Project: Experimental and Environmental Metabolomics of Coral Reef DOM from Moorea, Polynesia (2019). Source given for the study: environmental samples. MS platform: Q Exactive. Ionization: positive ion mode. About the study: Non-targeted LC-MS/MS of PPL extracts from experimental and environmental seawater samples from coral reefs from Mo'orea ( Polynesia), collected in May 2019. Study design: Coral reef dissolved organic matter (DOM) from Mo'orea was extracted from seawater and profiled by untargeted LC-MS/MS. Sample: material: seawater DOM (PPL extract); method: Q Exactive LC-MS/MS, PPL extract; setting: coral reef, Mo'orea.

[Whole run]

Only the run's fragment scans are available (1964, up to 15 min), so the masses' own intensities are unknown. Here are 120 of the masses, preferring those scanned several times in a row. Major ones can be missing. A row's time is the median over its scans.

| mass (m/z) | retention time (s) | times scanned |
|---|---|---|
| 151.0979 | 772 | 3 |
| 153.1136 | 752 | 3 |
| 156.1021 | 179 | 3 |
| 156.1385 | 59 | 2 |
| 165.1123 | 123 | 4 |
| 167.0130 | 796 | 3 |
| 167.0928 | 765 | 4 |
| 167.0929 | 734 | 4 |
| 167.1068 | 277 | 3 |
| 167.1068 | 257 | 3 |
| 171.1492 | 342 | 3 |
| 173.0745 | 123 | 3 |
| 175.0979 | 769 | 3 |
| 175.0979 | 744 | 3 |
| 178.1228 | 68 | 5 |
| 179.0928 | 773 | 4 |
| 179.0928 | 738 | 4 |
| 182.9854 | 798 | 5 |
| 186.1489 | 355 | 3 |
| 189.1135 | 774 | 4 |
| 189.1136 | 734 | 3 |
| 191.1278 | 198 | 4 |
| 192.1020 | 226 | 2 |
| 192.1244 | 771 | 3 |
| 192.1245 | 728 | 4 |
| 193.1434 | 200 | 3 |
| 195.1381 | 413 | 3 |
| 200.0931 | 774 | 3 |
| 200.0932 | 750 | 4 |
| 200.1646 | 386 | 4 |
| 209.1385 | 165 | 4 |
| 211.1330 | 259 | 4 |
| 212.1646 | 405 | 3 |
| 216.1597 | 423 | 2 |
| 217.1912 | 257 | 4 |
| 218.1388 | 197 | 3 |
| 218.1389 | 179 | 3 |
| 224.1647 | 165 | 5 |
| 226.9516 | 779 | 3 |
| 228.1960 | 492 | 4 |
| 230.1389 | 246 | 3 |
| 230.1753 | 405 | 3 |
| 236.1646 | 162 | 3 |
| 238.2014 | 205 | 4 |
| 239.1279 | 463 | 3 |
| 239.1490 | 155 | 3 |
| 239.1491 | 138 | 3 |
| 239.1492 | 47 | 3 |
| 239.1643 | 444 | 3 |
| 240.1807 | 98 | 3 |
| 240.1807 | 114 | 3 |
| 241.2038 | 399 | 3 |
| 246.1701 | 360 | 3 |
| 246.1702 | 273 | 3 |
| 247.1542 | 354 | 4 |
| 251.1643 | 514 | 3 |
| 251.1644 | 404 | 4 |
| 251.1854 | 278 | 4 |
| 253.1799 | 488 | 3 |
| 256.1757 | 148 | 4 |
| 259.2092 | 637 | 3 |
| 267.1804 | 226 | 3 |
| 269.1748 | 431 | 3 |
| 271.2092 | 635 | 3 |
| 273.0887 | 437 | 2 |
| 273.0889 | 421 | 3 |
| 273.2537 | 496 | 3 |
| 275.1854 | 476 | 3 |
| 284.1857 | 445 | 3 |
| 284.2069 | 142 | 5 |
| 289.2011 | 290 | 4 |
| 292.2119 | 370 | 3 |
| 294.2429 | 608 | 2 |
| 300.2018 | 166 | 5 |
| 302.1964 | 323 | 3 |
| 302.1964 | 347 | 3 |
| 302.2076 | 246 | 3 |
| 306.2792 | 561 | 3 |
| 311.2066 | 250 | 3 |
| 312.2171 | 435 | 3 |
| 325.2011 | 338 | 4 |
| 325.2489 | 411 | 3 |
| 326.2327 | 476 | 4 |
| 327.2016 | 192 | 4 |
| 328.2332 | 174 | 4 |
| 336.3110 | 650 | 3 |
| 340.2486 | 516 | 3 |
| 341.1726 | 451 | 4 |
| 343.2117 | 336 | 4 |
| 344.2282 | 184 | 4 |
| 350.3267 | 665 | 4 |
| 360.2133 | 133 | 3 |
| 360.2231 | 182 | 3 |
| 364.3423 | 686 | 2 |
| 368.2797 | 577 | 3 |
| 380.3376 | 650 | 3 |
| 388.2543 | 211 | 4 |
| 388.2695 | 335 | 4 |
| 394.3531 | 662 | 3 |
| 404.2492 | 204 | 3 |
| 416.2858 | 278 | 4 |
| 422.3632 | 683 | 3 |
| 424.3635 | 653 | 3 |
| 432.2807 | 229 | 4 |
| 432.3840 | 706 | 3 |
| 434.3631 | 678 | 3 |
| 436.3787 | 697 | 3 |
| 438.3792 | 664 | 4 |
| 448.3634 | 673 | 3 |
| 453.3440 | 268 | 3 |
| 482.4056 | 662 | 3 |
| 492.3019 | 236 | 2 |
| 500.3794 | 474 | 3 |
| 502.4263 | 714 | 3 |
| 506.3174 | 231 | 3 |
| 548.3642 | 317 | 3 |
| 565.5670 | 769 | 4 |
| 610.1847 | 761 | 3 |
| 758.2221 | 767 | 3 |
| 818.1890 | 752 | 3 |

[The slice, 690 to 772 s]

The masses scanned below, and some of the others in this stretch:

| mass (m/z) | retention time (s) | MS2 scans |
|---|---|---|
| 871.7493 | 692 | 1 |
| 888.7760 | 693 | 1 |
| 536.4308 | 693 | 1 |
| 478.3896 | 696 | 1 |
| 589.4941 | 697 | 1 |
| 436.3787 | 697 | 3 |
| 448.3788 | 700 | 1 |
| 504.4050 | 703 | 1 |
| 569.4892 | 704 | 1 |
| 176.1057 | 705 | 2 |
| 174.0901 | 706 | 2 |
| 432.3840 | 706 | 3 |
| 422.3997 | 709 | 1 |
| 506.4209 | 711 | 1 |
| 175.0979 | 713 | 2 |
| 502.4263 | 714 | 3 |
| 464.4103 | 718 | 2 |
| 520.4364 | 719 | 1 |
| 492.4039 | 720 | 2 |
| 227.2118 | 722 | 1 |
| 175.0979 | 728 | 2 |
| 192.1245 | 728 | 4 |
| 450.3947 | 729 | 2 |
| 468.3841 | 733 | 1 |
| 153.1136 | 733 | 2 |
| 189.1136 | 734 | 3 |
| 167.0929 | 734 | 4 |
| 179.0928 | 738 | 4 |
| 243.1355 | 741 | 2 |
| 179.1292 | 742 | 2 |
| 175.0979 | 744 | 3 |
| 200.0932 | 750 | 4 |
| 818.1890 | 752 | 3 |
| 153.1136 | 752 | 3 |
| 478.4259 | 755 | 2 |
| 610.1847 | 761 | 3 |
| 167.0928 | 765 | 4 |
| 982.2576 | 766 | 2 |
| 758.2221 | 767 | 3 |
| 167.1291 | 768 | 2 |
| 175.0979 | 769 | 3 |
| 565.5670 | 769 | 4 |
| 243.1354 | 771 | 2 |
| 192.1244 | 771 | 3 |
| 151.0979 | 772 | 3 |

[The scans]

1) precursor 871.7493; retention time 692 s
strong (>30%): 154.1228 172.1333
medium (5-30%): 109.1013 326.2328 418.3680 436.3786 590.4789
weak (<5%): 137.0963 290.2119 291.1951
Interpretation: Tentative composition C54H99N2O6+. Another ion of the same compound would help confirm this. Estimated probability 0.82.
Assigned peaks: 109.1013 = C8H13+ | 154.1228 = C9H16NO+ | 172.1333 = C9H18NO2+ | 326.2328 = C18H32NO4+ | 418.3680 = C27H48NO2+ | 436.3786 = C27H50NO3+ | 590.4789 = C36H64NO5+

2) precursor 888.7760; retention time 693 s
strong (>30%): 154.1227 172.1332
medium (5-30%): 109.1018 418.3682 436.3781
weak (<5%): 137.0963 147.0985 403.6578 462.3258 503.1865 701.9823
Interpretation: C54H102N3O6+; most likely C27H49NO3 as [2M+NH4]+. No structure assigned. Another ion of the same compound would help confirm this. Estimated probability 0.74.
Assigned peaks: 109.1018 = C8H13+ | 154.1227 = C9H16NO+ | 172.1332 = C9H18NO2+ | 418.3682 = C27H48NO2+ | 436.3781 = C27H50NO3+

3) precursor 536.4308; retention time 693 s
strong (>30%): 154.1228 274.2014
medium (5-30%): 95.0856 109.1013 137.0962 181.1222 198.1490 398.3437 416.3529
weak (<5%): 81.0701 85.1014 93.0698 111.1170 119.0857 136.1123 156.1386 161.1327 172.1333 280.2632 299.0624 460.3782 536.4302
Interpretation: Ion formula C32H58NO5+; adduct and structure open. Estimated probability 0.99.
Assigned peaks: 95.0856 = C7H11+ | 109.1013 = C8H13+ | 137.0962 = C9H13O+ | 154.1228 = C9H16NO+ | 181.1222 = C11H17O2+ | 198.1490 = C11H20NO2+ | 274.2014 = C14H28NO4+ | 416.3529 = C27H46NO2+ | 460.3782 = C29H50NO3+ (C3H8O2 lost) | 536.4302 = precursor

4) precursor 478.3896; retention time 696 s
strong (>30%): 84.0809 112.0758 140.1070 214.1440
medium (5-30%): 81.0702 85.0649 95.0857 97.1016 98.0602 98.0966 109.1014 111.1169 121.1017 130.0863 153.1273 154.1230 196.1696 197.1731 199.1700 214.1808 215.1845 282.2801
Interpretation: Tentative composition C29H52NO4+. Estimated probability 0.52.
Assigned peaks: 81.0702 = C6H9+ | 84.0809 = C5H10N+ | 85.0649 = C5H9O+ | 95.0857 = C7H11+ | 97.1016 = C7H13+ | 98.0602 = C5H8NO+ | 98.0966 = C6H12N+ | 109.1014 = C8H13+ | 111.1169 = C8H15+ | 112.0758 = C6H10NO+ | 121.1017 = C9H13+ | 130.0863 = C6H12NO2+ | 140.1070 = C8H14NO+ | 153.1273 = C10H17O+ | 154.1230 = C9H16NO+ | 196.1696 = C12H22NO+ | 199.1700 = C12H23O2+ | 214.1440 = C11H20NO3+ | 214.1808 = C12H24NO2+ | 282.2801 = C18H36NO+

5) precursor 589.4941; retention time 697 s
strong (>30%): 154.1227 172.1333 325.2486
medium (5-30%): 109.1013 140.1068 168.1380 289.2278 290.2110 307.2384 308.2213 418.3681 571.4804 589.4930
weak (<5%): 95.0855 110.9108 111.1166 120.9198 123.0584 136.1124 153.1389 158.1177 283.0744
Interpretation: C36H65N2O4+; most likely C36H64N2O4 as [M+H]+. No structure assigned. Estimated probability 0.74.
Assigned peaks: 109.1013 = C8H13+ | 140.1068 = C8H14NO+ | 154.1227 = C9H16NO+ | 158.1177 = C8H16NO2+ | 168.1380 = C10H18NO+ | 172.1333 = C9H18NO2+ | 289.2278 = C18H29N2O+ | 290.2110 = C18H28NO2+ | 307.2384 = C18H31N2O2+ | 325.2486 = C18H33N2O3+ | 418.3681 = C27H48NO2+ | 589.4930 = precursor

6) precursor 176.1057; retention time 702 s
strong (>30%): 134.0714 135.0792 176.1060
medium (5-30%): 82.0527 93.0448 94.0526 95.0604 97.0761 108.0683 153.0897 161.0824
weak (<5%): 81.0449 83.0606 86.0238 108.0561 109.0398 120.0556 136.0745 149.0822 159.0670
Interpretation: Low-mass fragments fit 161.0824 C8H9N4+, 134.0714 C7H8N3+. No formula scored well. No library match.

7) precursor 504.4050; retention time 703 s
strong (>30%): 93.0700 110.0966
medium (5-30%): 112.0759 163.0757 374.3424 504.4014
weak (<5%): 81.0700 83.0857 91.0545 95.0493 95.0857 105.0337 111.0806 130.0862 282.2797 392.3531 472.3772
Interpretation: Formula only (level 4): ion C31H54NO4+; adduct uncertain.
Assigned peaks: 93.0700 = C7H9+ | 110.0966 = C7H12N+ | 112.0759 = C6H10NO+ | 130.0862 = C6H12NO2+ | 163.0757 = C10H11O2+ | 374.3424 = C25H44NO+ | 504.4014 = precursor

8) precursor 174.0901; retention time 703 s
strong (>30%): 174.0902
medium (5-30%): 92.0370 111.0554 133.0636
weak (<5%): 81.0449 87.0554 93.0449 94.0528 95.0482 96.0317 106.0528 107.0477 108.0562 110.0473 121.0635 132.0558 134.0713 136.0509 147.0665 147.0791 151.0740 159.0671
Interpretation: Mass differences fit HCN to 147.0791. Low-mass fragments fit 159.0671 C8H7N4+, 134.0713 C7H8N3+, 132.0558 C7H6N3+. No formula scored well. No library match.

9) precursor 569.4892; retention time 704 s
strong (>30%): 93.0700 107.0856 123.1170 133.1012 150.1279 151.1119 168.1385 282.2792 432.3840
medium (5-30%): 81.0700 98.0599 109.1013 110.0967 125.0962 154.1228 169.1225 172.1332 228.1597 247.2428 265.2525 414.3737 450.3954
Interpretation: Candidate ion formulas, none certain: C33H65N2O5+ 0.52. Assuming C33H65N2O5+: peaks explained: 450.3954 C28H52NO3+, 282.2792 C18H36NO+, 265.2525 C18H33O+, 247.2428 C18H31+, 228.1597 C12H22NO3+, 172.1332 C9H18NO2+, 169.1225 C10H17O2+, 168.1385 C10H18NO+, 154.1228 C9H16NO+, 151.1119 C10H15O+, 150.1279 C10H16N+, 133.1012 C10H13+, 125.0962 C8H13O+, 123.1170 C9H15+, 110.0967 C7H12N+, 109.1013 C8H13+, 107.0856 C8H11+, 98.0599 C5H8NO+, 93.0700 C7H9+, 81.0700 C6H9+. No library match.

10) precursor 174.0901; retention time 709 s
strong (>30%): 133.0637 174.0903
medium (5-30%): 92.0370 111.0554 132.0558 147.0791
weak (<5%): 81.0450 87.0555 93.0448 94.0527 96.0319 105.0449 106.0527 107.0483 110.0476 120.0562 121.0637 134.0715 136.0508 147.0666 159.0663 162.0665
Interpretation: Mass differences fit HCN to 147.0791. Low-mass fragments fit 134.0715 C7H8N3+, 132.0558 C7H6N3+. No formula scored well. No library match.

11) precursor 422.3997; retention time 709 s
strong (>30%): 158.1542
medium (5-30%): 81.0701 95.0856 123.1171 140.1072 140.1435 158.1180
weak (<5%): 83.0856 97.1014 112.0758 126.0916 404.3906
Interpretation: Ion formula C27H52NO2+; adduct and structure open. Estimated probability 1.00.
Assigned peaks: 81.0701 = C6H9+ | 95.0856 = C7H11+ | 123.1171 = C9H15+ | 140.1072 = C8H14NO+ | 140.1435 = C9H18N+ | 158.1180 = C8H16NO2+ | 158.1542 = C9H20NO+

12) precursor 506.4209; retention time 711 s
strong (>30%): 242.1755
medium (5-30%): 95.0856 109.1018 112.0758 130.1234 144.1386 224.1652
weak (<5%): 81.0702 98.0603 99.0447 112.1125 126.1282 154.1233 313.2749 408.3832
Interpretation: Tentative composition C31H56NO4+. Estimated probability 0.71.
Assigned peaks: 95.0856 = C7H11+ | 109.1018 = C8H13+ | 112.0758 = C6H10NO+ | 112.1125 = C7H14N+ | 126.1282 = C8H16N+ | 130.1234 = C7H16NO+ | 144.1386 = C8H18NO+ | 224.1652 = C13H22NO2+ | 242.1755 = C13H24NO3+

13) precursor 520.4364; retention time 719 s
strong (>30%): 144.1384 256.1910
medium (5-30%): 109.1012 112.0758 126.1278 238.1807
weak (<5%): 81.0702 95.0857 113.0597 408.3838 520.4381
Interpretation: Tentative composition C32H58NO4+. Estimated probability 0.82.
Assigned peaks: 109.1012 = C8H13+ | 112.0758 = C6H10NO+ | 126.1278 = C8H16N+ | 144.1384 = C8H18NO+ | 238.1807 = C14H24NO2+ | 256.1910 = C14H26NO3+ | 520.4381 = precursor

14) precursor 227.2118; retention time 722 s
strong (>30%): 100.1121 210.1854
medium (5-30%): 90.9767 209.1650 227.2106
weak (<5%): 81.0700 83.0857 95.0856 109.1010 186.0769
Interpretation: Ion formula C13H27N2O+; adduct and structure open. Estimated probability 0.99.
Assigned peaks: 83.0857 = C6H11+ | 95.0856 = C7H11+ | 100.1121 = C6H14N+ | 210.1854 = C13H24NO+ (NH3 lost) | 227.2106 = precursor

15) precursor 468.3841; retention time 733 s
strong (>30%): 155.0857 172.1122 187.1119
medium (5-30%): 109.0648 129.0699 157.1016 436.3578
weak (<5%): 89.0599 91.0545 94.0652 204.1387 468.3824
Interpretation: Ion formula C31H50NO2+; adduct and structure open. Estimated probability 0.95.
Assigned peaks: 109.0648 = C7H9O+ | 129.0699 = C10H9+ | 155.0857 = C12H11+ | 157.1016 = C12H13+ | 172.1122 = C12H14N+ | 187.1119 = C13H15O+ | 204.1387 = C13H18NO+ | 436.3578 = C30H46NO+ (CH4O lost) | 468.3824 = precursor

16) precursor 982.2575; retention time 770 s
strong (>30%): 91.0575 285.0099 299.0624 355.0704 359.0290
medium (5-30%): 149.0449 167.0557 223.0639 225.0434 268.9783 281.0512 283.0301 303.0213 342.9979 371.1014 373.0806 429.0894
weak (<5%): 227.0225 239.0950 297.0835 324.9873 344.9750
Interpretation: Likely siloxane background ion. Estimated probability 0.95.

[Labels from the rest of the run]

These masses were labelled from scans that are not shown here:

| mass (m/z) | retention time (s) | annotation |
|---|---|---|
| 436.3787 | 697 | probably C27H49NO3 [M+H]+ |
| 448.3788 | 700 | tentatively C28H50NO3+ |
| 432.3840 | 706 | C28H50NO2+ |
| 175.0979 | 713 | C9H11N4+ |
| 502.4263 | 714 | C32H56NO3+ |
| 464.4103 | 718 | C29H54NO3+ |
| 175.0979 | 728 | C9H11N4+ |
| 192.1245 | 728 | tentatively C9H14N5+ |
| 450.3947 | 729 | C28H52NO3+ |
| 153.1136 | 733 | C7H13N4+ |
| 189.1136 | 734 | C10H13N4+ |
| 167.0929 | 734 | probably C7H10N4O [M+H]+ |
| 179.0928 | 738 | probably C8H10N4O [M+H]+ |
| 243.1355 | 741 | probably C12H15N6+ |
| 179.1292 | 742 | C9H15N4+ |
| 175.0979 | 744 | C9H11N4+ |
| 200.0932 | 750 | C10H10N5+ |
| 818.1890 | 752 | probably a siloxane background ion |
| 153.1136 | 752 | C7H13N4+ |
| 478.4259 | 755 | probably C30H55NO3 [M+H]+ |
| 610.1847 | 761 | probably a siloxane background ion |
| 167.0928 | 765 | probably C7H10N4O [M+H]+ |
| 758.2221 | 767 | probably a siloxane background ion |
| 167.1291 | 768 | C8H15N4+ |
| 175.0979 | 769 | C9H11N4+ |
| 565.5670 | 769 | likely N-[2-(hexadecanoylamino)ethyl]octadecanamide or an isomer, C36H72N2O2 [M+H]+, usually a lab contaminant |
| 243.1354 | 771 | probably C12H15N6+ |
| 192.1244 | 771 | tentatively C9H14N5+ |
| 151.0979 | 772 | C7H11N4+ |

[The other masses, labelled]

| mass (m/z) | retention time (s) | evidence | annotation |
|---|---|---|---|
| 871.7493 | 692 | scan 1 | tentatively C54H99N2O6+ |
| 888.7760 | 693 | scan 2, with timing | probably [2M+NH4]+ of the molecule that gives 436.3787 (C27H49NO3) |
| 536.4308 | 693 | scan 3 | C32H58NO5+ |
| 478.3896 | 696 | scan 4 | tentatively C29H52NO4+ |
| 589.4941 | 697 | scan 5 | probably C36H64N2O4 [M+H]+ |
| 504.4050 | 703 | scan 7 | C31H54NO4+ |
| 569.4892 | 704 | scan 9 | no label |
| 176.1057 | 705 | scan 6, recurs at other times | no label (perhaps background, or a peak's tail) |
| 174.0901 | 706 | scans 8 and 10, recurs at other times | no label (perhaps background, or a peak's tail) |
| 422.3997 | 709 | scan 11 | C27H52NO2+ |
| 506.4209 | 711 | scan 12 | tentatively C31H56NO4+ |
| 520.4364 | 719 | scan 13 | tentatively C32H58NO4+ |
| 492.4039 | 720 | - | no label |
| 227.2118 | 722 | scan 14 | C13H27N2O+ |
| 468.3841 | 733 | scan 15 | C31H50NO2+ |
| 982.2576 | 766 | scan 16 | probably a siloxane background ion |

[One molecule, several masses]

- At 697 s, 2 masses probably come from one molecule, C27H49NO3: 436.3787 [M+H]+ and 888.7760 [2M+NH4]+.